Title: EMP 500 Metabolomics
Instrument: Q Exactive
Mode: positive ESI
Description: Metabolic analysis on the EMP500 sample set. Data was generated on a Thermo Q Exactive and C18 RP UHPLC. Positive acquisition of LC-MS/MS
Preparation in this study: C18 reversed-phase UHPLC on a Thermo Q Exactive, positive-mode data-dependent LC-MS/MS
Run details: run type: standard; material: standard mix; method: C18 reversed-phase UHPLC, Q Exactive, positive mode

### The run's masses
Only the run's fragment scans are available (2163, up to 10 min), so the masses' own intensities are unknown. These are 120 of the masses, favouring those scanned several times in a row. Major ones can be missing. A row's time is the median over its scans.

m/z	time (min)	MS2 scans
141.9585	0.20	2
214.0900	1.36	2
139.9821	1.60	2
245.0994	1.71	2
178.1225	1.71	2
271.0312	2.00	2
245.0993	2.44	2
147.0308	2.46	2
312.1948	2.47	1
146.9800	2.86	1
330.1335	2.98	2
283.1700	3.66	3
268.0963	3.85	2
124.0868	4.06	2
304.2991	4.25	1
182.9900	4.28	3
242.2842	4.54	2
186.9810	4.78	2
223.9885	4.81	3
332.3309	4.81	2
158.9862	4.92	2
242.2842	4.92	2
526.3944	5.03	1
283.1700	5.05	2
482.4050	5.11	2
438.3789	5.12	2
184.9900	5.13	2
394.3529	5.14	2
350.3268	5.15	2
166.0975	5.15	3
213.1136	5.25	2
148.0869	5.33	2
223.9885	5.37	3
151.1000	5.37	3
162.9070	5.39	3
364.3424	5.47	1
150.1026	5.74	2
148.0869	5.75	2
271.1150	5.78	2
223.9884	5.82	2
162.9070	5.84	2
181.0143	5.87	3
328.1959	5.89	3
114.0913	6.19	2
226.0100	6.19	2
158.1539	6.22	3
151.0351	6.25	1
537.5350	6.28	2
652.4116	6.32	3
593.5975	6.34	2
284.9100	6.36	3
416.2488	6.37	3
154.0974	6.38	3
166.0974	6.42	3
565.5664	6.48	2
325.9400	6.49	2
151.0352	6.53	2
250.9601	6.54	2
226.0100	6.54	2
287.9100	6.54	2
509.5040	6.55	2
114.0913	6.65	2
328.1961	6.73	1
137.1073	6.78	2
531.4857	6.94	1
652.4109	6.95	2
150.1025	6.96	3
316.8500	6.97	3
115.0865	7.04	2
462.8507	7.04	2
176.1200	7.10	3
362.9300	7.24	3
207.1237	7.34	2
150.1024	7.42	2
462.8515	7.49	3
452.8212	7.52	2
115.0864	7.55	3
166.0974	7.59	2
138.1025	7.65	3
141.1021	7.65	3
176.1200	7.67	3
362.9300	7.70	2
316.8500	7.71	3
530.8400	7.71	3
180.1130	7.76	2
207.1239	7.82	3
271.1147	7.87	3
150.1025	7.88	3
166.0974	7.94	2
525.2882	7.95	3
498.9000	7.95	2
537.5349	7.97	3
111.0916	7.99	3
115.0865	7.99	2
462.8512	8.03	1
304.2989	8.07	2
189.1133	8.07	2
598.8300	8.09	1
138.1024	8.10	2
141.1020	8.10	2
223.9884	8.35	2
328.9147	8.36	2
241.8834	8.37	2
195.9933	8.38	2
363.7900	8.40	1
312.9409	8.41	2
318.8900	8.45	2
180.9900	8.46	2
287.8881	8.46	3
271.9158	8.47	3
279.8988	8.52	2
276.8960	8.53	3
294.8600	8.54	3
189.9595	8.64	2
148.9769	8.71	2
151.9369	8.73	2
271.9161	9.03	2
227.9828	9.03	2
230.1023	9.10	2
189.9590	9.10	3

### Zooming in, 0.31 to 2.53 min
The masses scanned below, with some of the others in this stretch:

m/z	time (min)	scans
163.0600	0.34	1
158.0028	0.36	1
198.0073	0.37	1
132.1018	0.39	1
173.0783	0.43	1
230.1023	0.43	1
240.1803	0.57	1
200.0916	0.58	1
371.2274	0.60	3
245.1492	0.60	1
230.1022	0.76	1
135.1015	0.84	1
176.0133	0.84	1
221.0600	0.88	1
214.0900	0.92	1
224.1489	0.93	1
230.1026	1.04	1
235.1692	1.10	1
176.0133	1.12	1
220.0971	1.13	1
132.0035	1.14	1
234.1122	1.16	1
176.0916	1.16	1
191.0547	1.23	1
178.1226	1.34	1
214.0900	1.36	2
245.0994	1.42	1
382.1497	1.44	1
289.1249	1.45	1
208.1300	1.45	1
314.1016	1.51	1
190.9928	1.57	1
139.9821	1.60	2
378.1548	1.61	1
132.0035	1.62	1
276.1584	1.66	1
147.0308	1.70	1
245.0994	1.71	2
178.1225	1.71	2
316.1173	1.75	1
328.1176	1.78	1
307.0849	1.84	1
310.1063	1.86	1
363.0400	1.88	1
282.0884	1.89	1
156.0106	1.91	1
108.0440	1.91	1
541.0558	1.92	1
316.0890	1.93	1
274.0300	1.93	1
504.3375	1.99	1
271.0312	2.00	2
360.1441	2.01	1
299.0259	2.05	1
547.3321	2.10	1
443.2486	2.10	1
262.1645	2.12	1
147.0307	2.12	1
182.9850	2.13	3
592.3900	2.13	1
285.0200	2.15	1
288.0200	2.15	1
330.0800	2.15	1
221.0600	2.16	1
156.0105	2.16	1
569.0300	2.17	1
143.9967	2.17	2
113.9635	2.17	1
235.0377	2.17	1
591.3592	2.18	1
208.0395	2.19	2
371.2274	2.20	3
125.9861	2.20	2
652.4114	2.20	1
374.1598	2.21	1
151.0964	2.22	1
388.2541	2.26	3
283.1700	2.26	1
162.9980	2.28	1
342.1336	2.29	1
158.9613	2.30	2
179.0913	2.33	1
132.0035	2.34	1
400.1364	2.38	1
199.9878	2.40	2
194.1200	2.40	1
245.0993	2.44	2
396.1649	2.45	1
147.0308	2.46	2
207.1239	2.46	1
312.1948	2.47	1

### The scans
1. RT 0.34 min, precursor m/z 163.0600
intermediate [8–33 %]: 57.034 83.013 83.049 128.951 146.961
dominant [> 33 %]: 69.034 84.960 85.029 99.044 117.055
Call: Ion formula C6H11O5+; adduct and structure open. Estimated probability 1.00.
Peak assignments:
  m/z 57.034 C3H5O+
  m/z 69.034 C4H5O+ loss of C2H6O4
  m/z 83.013 C4H3O2+
  m/z 83.049 C5H7O+ loss of CH4O4
  m/z 85.029 C4H5O2+ loss of C2H6O3
  m/z 99.044 C5H7O2+ loss of CH2O2 + H2O
  m/z 117.055 C5H9O3+ loss of CH2O2

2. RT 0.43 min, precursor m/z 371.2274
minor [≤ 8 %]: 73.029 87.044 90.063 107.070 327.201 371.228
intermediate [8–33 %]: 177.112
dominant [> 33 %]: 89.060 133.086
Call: [M+H]+ of C16H34O9, probably Octaethylene glycol, OCCOCCOCCOCCOCCOCCOCCOCCO. Estimated probability 0.73.
Peak assignments:
  m/z 73.029 C3H5O2+
  m/z 87.044 C4H7O2+
  m/z 89.060 C4H9O2+
  m/z 177.112 C8H17O4+
  m/z 327.201 C14H31O8+ loss of C2H4O
  m/z 371.228 C16H35O9+ precursor
Candidates for C16H34O9 [M+H]+, with the chance of each:
  Octaethylene glycol, OCCOCCOCCOCCOCCOCCOCCOCCO: 73%
  other: 27%

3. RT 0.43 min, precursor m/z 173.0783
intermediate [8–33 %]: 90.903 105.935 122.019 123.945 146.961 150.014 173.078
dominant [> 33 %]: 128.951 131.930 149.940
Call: Ion formula C6H14NaO4+; adduct and structure open. Another ion of the same compound would help confirm this. Much of the strong signal is not assigned to this ion.

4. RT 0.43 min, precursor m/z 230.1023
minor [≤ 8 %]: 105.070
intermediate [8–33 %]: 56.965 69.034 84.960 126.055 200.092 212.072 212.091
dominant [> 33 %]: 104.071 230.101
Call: Ion formula C10H16NO5+; adduct and structure open. A better scan would help confirm this. Estimated probability 0.95.
Peak assignments:
  m/z 69.034 C4H5O+
  m/z 104.071 C4H10NO2+
  m/z 105.070 C8H9+
  m/z 126.055 C6H8NO2+
  m/z 200.092 C9H14NO4+ loss of CH2O
  m/z 212.091 C10H14NO4+ loss of H2O
  m/z 230.101 C10H16NO5+ precursor

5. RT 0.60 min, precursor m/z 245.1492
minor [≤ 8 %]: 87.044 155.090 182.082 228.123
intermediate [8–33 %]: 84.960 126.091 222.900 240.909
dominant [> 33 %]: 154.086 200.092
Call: Ion formula C11H21N2O4+; adduct and structure open. Estimated probability 0.99.
Peak assignments:
  m/z 126.091 C7H12NO+
  m/z 154.086 C8H12NO2+ loss of C3H9NO2
  m/z 182.082 C9H12NO3+
  m/z 200.092 C9H14NO4+ loss of C2H7N

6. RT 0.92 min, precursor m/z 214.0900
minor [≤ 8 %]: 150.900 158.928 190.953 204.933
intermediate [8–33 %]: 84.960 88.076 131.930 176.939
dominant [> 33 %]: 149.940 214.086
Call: Reads as inorganic or metal-containing ion. Estimated probability 0.80.

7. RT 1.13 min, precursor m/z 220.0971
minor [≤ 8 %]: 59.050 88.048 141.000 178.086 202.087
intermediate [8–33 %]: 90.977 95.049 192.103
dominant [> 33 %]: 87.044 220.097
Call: Ion formula C12H14NO3+; adduct and structure open. A better scan would help confirm this. Estimated probability 0.94.
Peak assignments:
  m/z 59.050 C3H7O+
  m/z 87.044 C4H7O2+
  m/z 95.049 C6H7O+
  m/z 178.086 C10H12NO2+ loss of C2H2O
  m/z 202.087 C12H12NO2+ loss of H2O
  m/z 220.097 C12H14NO3+ precursor

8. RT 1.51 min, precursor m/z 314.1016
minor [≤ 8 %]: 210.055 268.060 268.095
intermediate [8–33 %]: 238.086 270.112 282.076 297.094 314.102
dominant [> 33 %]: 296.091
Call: Likely formula C17H15NO5 ([M+H]+, ion C17H16NO5+). Estimated probability 0.93.
Peak assignments:
  m/z 238.086 C15H12NO2+ loss of C2H4O3
  m/z 270.112 C16H16NO3+ loss of CO2
  m/z 282.076 C16H12NO4+ loss of CH4O
  m/z 296.091 C17H14NO4+ loss of H2O
  m/z 314.102 C17H16NO5+ precursor

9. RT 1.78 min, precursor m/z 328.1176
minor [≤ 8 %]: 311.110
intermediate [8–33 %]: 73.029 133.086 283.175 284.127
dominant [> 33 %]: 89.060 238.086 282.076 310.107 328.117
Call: Likely formula C18H17NO5 ([M+H]+, ion C18H18NO5+). Estimated probability 0.77.
Peak assignments:
  m/z 73.029 C3H5O2+
  m/z 238.086 C15H12NO2+ loss of C3H6O3
  m/z 282.076 C16H12NO4+ loss of C2H6O
  m/z 284.127 C17H18NO3+ loss of CO2
  m/z 310.107 C18H16NO4+ loss of H2O
  m/z 328.117 C18H18NO5+ precursor

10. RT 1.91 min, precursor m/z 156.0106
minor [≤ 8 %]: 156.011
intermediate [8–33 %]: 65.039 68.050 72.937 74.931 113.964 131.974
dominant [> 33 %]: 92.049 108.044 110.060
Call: Sulfanilic acid, Nc1ccc(S(=O)(=O)O)cc1; C6H7NO3S, [M+H-H2O]+. No standard was run. Estimated probability 0.97.
Peak assignments:
  m/z 65.039 C5H5+ loss of CHNO2S
  m/z 68.050 C4H6N+ loss of C2O2S
  m/z 92.049 C6H6N+ loss of O2S
  m/z 108.044 C6H6NO+ loss of OS
  m/z 113.964 C3NO2S+ loss of C3H6
  m/z 156.011 C6H6NO2S+ precursor
Candidates for C6H7NO3S [M+H-H2O]+, with the chance of each:
  Sulfanilic acid, Nc1ccc(S(=O)(=O)O)cc1: 97%
  other: 3%

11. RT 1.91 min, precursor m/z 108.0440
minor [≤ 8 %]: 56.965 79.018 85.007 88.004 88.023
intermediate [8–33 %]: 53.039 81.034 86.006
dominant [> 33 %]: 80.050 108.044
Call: Ion formula C6H6NO+; adduct and structure open. May be an in-source fragment. Estimated probability 1.00.
Peak assignments:
  m/z 53.039 C4H5+ loss of C2HNO
  m/z 80.050 C5H6N+ loss of CO
  m/z 81.034 C5H5O+ loss of HCN
  m/z 108.044 C6H6NO+ precursor

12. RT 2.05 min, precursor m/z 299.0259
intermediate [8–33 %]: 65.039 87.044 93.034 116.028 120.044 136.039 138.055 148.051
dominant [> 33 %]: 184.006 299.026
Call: Likely formula C10H10N4O3S2 ([M+H]+, ion C10H11N4O3S2+). Estimated probability 1.00.
Peak assignments:
  m/z 65.039 C5H5+
  m/z 87.044 C4H7O2+
  m/z 93.034 C6H5O+
  m/z 116.028 C3H6N3S+
  m/z 120.044 C7H6NO+
  m/z 136.039 C7H6NO2+
  m/z 138.055 C7H8NO2+
  m/z 148.051 C7H6N3O+
  m/z 184.006 C7H6NO3S+
  m/z 299.026 C10H11N4O3S2+ precursor
Candidates for C10H10N4O3S2 [M+H]+, with the chance of each:
  Cc1nnc(NS(=O)(=O)c2ccc(NC=O)cc2)s1 (in silico): 22%
  other: 78%

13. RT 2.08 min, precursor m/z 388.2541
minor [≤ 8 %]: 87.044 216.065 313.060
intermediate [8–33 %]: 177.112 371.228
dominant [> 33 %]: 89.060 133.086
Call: [M+NH4]+ of C16H34O9, probably Octaethylene glycol, OCCOCCOCCOCCOCCOCCOCCOCCO. Estimated probability 0.90. Class: Organooxygen compounds.
Peak assignments:
  m/z 87.044 C4H7O2+
  m/z 89.060 C4H9O2+
  m/z 177.112 C8H17O4+
  m/z 371.228 C16H35O9+ loss of NH3
Candidates for C16H34O9 [M+NH4]+, with the chance of each:
  Octaethylene glycol, OCCOCCOCCOCCOCCOCCOCCOCCO: 90%
  other: 10%

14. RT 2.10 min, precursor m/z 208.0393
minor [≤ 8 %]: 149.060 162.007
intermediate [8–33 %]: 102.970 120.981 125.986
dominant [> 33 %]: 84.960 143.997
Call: Likely calcium adduct ion: CaC7H10N3O2+. Estimated probability 0.80.

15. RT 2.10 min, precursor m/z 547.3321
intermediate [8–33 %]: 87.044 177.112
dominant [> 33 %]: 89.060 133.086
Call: [M+H]+ of C24H50O13, probably dodecaethylene glycol, OCCOCCOCCOCCOCCOCCOCCOCCOCCOCCOCCOCCO. Estimated probability 0.84. Class: Organooxygen compounds.
Peak assignments:
  m/z 87.044 C4H7O2+
  m/z 89.060 C4H9O2+
  m/z 177.112 C8H17O4+
Candidates for C24H50O13 [M+H]+, with the chance of each:
  dodecaethylene glycol, OCCOCCOCCOCCOCCOCCOCCOCCOCCOCCOCCOCCO: 84%
  other: 16%

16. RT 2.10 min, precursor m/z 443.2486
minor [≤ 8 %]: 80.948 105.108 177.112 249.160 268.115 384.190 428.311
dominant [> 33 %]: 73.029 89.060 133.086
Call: Likely formula C19H38O11 ([M+H]+, ion C19H39O11+). Estimated probability 0.76.
Peak assignments:
  m/z 73.029 C3H5O2+
  m/z 89.060 C4H9O2+
  m/z 177.112 C8H17O4+
Candidates for C19H38O11 [M+H]+, with the chance of each:
  O=COCCOCCOCCOCCOCCOCCOCCOCCOCCO (in silico): 17%
  O=C(O)CCOCCOCCOCCOCCOCCOCCOCCOCCO: 5%
  other: 78%

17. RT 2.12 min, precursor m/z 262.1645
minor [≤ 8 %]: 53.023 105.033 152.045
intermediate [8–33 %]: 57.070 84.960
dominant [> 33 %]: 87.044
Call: Best ion formula, uncertain: C12H24NO5+. Estimated probability 0.63.
Peak assignments:
  m/z 57.070 C4H9+
  m/z 87.044 C4H7O2+
  m/z 105.033 C7H5O+

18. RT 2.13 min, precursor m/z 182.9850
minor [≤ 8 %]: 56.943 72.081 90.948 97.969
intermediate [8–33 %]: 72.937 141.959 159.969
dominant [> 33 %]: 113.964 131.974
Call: Reads as inorganic or metal-containing ion. Estimated probability 0.80.

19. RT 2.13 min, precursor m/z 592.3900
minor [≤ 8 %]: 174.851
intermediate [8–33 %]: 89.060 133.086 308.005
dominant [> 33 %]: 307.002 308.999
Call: Best ion formula, uncertain: C26H58NO13+. A better scan would help confirm this.

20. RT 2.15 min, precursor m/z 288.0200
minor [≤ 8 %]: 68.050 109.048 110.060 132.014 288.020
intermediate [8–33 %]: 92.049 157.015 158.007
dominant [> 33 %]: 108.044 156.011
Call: [M+H]+ of C10H10ClN3O3S; best candidate, uncertain: Cc1onc(NS(=O)(=O)c2ccc(N)cc2)c1Cl. Estimated probability 0.67.
Peak assignments:
  m/z 92.049 C6H6N+
  m/z 108.044 C6H6NO+
  m/z 110.060 C6H8NO+
  m/z 156.011 C6H6NO2S+
  m/z 288.020 C10H11ClN3O3S+ precursor
Candidates for C10H10ClN3O3S [M+H]+, with the chance of each:
  Cc1onc(NS(=O)(=O)c2ccc(N)cc2)c1Cl: 67%
  other: 33%

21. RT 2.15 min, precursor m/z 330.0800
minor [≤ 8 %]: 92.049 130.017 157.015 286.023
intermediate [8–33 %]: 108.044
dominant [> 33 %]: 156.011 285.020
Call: Fragments with one fitting formula: 108.044 C6H6NO+, 92.049 C6H6N+. No confident formula. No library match.

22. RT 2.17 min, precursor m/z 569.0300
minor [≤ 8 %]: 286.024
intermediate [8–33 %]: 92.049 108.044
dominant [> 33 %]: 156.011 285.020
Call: Ion formula C20H19Cl2N8O4S2+; adduct and structure open. Estimated probability 1.00.
Peak assignments:
  m/z 92.049 C6H6N+
  m/z 108.044 C6H6NO+

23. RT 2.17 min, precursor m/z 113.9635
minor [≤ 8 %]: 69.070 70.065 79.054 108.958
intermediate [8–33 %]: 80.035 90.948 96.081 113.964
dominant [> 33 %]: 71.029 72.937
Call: Likely iron adduct ion: FeC2H4NO+. A better scan would help confirm this. Estimated probability 0.95.

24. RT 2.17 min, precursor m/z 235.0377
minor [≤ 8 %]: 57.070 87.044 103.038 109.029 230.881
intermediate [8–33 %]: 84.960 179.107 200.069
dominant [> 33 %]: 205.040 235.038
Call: Fragments with one fitting formula: 109.029 C6H5O2+, 103.038 C4H7O3+, 87.044 C4H7O2+, 57.070 C4H9+. Candidate ion formulas, none certain: C10H8ClN4O+ 0.11. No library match.

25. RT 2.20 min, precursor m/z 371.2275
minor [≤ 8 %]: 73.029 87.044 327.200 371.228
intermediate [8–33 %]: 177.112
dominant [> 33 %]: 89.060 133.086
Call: [M+H]+ of C16H34O9, probably Octaethylene glycol, OCCOCCOCCOCCOCCOCCOCCOCCO. Estimated probability 0.73. Class: Organooxygen compounds.
Peak assignments:
  m/z 73.029 C3H5O2+
  m/z 87.044 C4H7O2+
  m/z 89.060 C4H9O2+
  m/z 177.112 C8H17O4+
  m/z 327.200 C14H31O8+ loss of C2H4O
  m/z 371.228 C16H35O9+ precursor
Candidates for C16H34O9 [M+H]+, with the chance of each:
  Octaethylene glycol, OCCOCCOCCOCCOCCOCCOCCOCCO: 73%
  other: 27%

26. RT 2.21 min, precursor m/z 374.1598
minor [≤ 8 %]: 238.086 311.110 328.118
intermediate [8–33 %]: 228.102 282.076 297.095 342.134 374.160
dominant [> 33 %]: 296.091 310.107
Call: Likely formula C20H23NO6 ([M+H]+, ion C20H24NO6+). Estimated probability 0.95.
Peak assignments:
  m/z 228.102 C14H14NO2+
  m/z 238.086 C15H12NO2+
  m/z 296.091 C17H14NO4+
  m/z 310.107 C18H16NO4+
  m/z 328.118 C18H18NO5+ loss of C2H6O
  m/z 342.134 C19H20NO5+ loss of CH4O
  m/z 374.160 C20H24NO6+ precursor

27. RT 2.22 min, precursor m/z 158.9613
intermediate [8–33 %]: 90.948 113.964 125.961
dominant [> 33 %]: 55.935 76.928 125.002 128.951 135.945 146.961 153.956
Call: Reads as salt cluster ion. Estimated probability 0.80.

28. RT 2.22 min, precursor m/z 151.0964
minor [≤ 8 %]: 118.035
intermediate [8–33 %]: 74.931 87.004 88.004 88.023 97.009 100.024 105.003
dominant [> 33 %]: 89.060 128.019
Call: [M+H]+ of C6H14O4; best candidate, uncertain: Triethylene glycol, OCCOCCOCCO. Much of the strong signal is not assigned to this ion.

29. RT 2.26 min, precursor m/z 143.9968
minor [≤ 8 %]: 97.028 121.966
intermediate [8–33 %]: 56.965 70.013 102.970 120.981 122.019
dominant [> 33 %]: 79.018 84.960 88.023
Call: Fragments with one fitting formula: 97.028 C5H5O2+, 79.018 C5H3O+. No confident formula. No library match.

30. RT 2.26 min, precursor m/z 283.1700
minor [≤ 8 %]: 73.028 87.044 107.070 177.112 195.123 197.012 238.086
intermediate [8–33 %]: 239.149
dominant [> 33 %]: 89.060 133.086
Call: Fragments with one fitting formula: 89.060 C4H9O2+, 73.028 C3H5O2+. Commonly read as 89.060 (polyethylene glycol unit), though other structures fit. No confident formula. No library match.

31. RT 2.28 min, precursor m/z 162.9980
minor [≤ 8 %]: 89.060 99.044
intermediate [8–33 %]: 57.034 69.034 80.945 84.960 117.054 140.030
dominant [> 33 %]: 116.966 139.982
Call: Reads as inorganic or metal-containing ion. A better scan would help confirm this. Estimated probability 0.78.

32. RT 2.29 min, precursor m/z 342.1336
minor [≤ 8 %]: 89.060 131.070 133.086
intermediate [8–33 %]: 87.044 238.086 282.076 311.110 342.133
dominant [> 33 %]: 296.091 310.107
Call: Best ion formula, uncertain: C19H20NO5+. Estimated probability 0.60.
Peak assignments:
  m/z 87.044 C4H7O2+
  m/z 131.070 C6H11O3+
  m/z 238.086 C15H12NO2+
  m/z 282.076 C16H12NO4+ loss of C3H8O
  m/z 296.091 C17H14NO4+ loss of C2H6O
  m/z 310.107 C18H16NO4+ loss of CH4O
  m/z 342.133 C19H20NO5+ precursor

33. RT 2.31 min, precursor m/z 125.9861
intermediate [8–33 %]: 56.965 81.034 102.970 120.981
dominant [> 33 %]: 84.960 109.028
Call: Reads as inorganic or metal-containing ion. Estimated probability 0.80.

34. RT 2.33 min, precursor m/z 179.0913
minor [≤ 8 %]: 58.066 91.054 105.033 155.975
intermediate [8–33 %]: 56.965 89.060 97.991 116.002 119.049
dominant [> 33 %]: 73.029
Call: Best ion formula, uncertain: C7H15O5+. Estimated probability 0.63.
Peak assignments:
  m/z 73.029 C3H5O2+
  m/z 89.060 C4H9O2+ loss of C3H6O3
Candidates for C7H14O5 [M+H]+, with the chance of each:
  2-[2-(2-hydroxyethoxy)ethoxy]ethyl formate, O=COCCOCCOCCO: 40%
  other: 60%

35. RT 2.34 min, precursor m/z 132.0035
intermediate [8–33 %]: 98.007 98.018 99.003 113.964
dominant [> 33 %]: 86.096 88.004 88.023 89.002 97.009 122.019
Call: No confident formula. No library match.

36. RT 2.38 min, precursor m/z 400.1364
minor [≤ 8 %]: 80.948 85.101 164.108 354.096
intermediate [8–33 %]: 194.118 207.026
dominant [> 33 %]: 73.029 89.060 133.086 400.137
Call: Best ion formula, uncertain: C19H23NNaO7+. Another ion of the same compound would help confirm this. Estimated probability 0.69.
Peak assignments:
  m/z 73.029 C3H5O2+
  m/z 85.101 C6H13+
  m/z 89.060 C4H9O2+
  m/z 164.108 C10H14NO+
  m/z 194.118 C11H16NO2+
  m/z 207.026 C8H8NaO5+
  m/z 354.096 C17H17NNaO6+ loss of C2H6O
  m/z 400.137 C19H23NNaO7+ precursor

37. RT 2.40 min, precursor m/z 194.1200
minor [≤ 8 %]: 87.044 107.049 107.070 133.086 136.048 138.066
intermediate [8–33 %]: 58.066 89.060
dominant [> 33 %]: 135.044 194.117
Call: Likely formula C11H15NO2 ([M+H]+, ion C11H16NO2+). Estimated probability 0.84.
Peak assignments:
  m/z 58.066 C3H8N+
  m/z 87.044 C4H7O2+
  m/z 107.049 C7H7O+ loss of C4H9NO
  m/z 135.044 C8H7O2+ loss of C3H9N
  m/z 194.117 C11H16NO2+ precursor
Candidates for C11H15NO2 [M+H]+, with the chance of each:
  Butyl 4-aminobenzoate, CCCCOC(=O)c1ccc(N)cc1: 20%
  pentyl pyridine-4-carboxylate, CCCCCOC(=O)c1ccncc1: 4%
  other: 76%

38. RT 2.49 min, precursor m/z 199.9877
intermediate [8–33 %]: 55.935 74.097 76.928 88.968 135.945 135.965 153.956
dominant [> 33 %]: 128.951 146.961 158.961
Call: Reads as inorganic or metal-containing ion. Estimated probability 0.80.

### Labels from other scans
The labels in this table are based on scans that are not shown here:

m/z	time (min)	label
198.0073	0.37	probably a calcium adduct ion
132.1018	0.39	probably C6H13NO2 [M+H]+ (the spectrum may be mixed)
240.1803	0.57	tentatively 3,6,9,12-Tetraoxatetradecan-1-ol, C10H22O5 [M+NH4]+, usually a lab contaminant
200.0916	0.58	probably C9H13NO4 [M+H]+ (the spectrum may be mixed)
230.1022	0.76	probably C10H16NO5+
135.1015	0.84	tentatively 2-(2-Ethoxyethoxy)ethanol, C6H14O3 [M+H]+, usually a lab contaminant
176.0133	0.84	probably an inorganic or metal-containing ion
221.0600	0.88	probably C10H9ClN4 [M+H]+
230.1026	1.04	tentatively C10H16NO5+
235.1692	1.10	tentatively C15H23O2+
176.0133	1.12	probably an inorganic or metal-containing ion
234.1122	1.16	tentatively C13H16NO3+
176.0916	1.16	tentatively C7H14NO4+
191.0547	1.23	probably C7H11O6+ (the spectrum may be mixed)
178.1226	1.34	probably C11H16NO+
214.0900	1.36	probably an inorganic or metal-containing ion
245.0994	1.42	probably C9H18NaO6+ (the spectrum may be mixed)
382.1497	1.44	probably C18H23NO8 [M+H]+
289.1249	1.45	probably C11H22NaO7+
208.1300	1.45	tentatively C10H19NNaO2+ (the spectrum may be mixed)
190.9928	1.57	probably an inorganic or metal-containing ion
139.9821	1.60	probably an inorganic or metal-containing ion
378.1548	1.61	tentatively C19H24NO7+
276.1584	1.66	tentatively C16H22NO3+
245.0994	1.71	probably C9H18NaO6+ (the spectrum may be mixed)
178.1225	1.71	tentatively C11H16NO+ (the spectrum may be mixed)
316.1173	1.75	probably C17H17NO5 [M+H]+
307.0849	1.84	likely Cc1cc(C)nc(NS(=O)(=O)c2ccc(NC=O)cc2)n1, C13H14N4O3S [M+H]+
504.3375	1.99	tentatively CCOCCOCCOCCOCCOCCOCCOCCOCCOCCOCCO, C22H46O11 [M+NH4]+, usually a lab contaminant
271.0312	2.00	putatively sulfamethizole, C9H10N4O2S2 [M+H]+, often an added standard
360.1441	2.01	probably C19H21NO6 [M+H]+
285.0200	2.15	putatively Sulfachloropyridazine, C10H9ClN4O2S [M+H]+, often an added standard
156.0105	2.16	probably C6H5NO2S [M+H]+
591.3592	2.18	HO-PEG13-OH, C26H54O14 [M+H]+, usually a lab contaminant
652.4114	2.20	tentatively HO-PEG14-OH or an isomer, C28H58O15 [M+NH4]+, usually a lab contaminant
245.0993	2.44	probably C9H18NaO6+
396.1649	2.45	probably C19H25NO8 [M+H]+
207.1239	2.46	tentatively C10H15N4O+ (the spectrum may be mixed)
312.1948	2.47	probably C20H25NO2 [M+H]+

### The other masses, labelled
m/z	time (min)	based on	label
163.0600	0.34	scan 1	C6H11O5+
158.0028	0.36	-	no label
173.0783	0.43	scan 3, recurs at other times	probably C6H14NaO4+ (the spectrum may be mixed) (perhaps background, or a peak's tail)
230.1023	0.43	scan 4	probably C10H16NO5+
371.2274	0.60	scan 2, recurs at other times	likely Octaethylene glycol, C16H34O9 [M+H]+, usually a lab contaminant (perhaps background, or a peak's tail)
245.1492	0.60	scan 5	C11H21N2O4+
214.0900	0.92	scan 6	probably an inorganic or metal-containing ion
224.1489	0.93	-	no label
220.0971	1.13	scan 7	probably C12H14NO3+
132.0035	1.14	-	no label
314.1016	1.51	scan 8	probably C17H15NO5 [M+H]+
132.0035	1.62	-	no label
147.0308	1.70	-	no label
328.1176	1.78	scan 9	probably C18H17NO5 [M+H]+
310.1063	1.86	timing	probably [M+H-H2O]+ of the molecule that gives 328.1176 (C18H17NO5)
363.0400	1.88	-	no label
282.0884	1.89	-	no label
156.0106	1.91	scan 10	Sulfanilic acid, C6H7NO3S [M+H-H2O]+, usually a lab contaminant
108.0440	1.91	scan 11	C6H6NO+
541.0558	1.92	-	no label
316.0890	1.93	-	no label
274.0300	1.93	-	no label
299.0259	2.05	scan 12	probably C10H10N4O3S2 [M+H]+
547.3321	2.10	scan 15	likely dodecaethylene glycol, C24H50O13 [M+H]+, usually a lab contaminant
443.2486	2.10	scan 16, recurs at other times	probably C19H38O11 [M+H]+ (perhaps background, or a peak's tail)
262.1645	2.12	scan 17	tentatively C12H24NO5+
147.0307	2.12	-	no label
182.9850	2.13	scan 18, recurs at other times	probably an inorganic or metal-containing ion (perhaps background, or a peak's tail)
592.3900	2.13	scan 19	tentatively C26H58NO13+
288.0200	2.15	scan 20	tentatively Cc1onc(NS(=O)(=O)c2ccc(N)cc2)c1Cl, C10H10ClN3O3S [M+H]+, often an added standard
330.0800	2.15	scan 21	no label
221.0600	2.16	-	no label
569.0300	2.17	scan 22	C20H19Cl2N8O4S2+
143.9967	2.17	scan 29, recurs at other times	no label (perhaps background, or a peak's tail)
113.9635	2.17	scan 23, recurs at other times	probably an iron adduct ion (perhaps background, or a peak's tail)
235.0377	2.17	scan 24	no label
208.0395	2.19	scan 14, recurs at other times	probably a calcium adduct ion (perhaps background, or a peak's tail)
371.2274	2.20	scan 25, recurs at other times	likely Octaethylene glycol, C16H34O9 [M+H]+, usually a lab contaminant (perhaps background, or a peak's tail)
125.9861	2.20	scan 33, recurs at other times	probably an inorganic or metal-containing ion (perhaps background, or a peak's tail)
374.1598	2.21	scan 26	probably C20H23NO6 [M+H]+
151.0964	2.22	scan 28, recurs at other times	tentatively Triethylene glycol, C6H14O4 [M+H]+ (the spectrum may be mixed), usually a lab contaminant (perhaps background, or a peak's tail)
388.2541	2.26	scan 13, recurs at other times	likely Octaethylene glycol, C16H34O9 [M+NH4]+, usually a lab contaminant (perhaps background, or a peak's tail)
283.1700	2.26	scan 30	no label
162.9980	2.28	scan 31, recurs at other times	probably an inorganic or metal-containing ion (perhaps background, or a peak's tail)
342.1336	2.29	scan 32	tentatively C19H20NO5+
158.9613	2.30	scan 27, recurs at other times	probably a salt cluster ion (perhaps background, or a peak's tail)
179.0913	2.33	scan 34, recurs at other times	tentatively C7H15O5+ (perhaps background, or a peak's tail)
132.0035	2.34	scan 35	no label
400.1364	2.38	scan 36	tentatively C19H23NNaO7+
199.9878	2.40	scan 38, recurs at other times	probably an inorganic or metal-containing ion (perhaps background, or a peak's tail)
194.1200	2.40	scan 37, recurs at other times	probably C11H15NO2 [M+H]+ (perhaps background, or a peak's tail)
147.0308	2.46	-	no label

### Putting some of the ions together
- At 1.78 min, 2 masses probably come from one molecule, C18H17NO5: 328.1176 [M+H]+ and 310.1063 [M+H-H2O]+.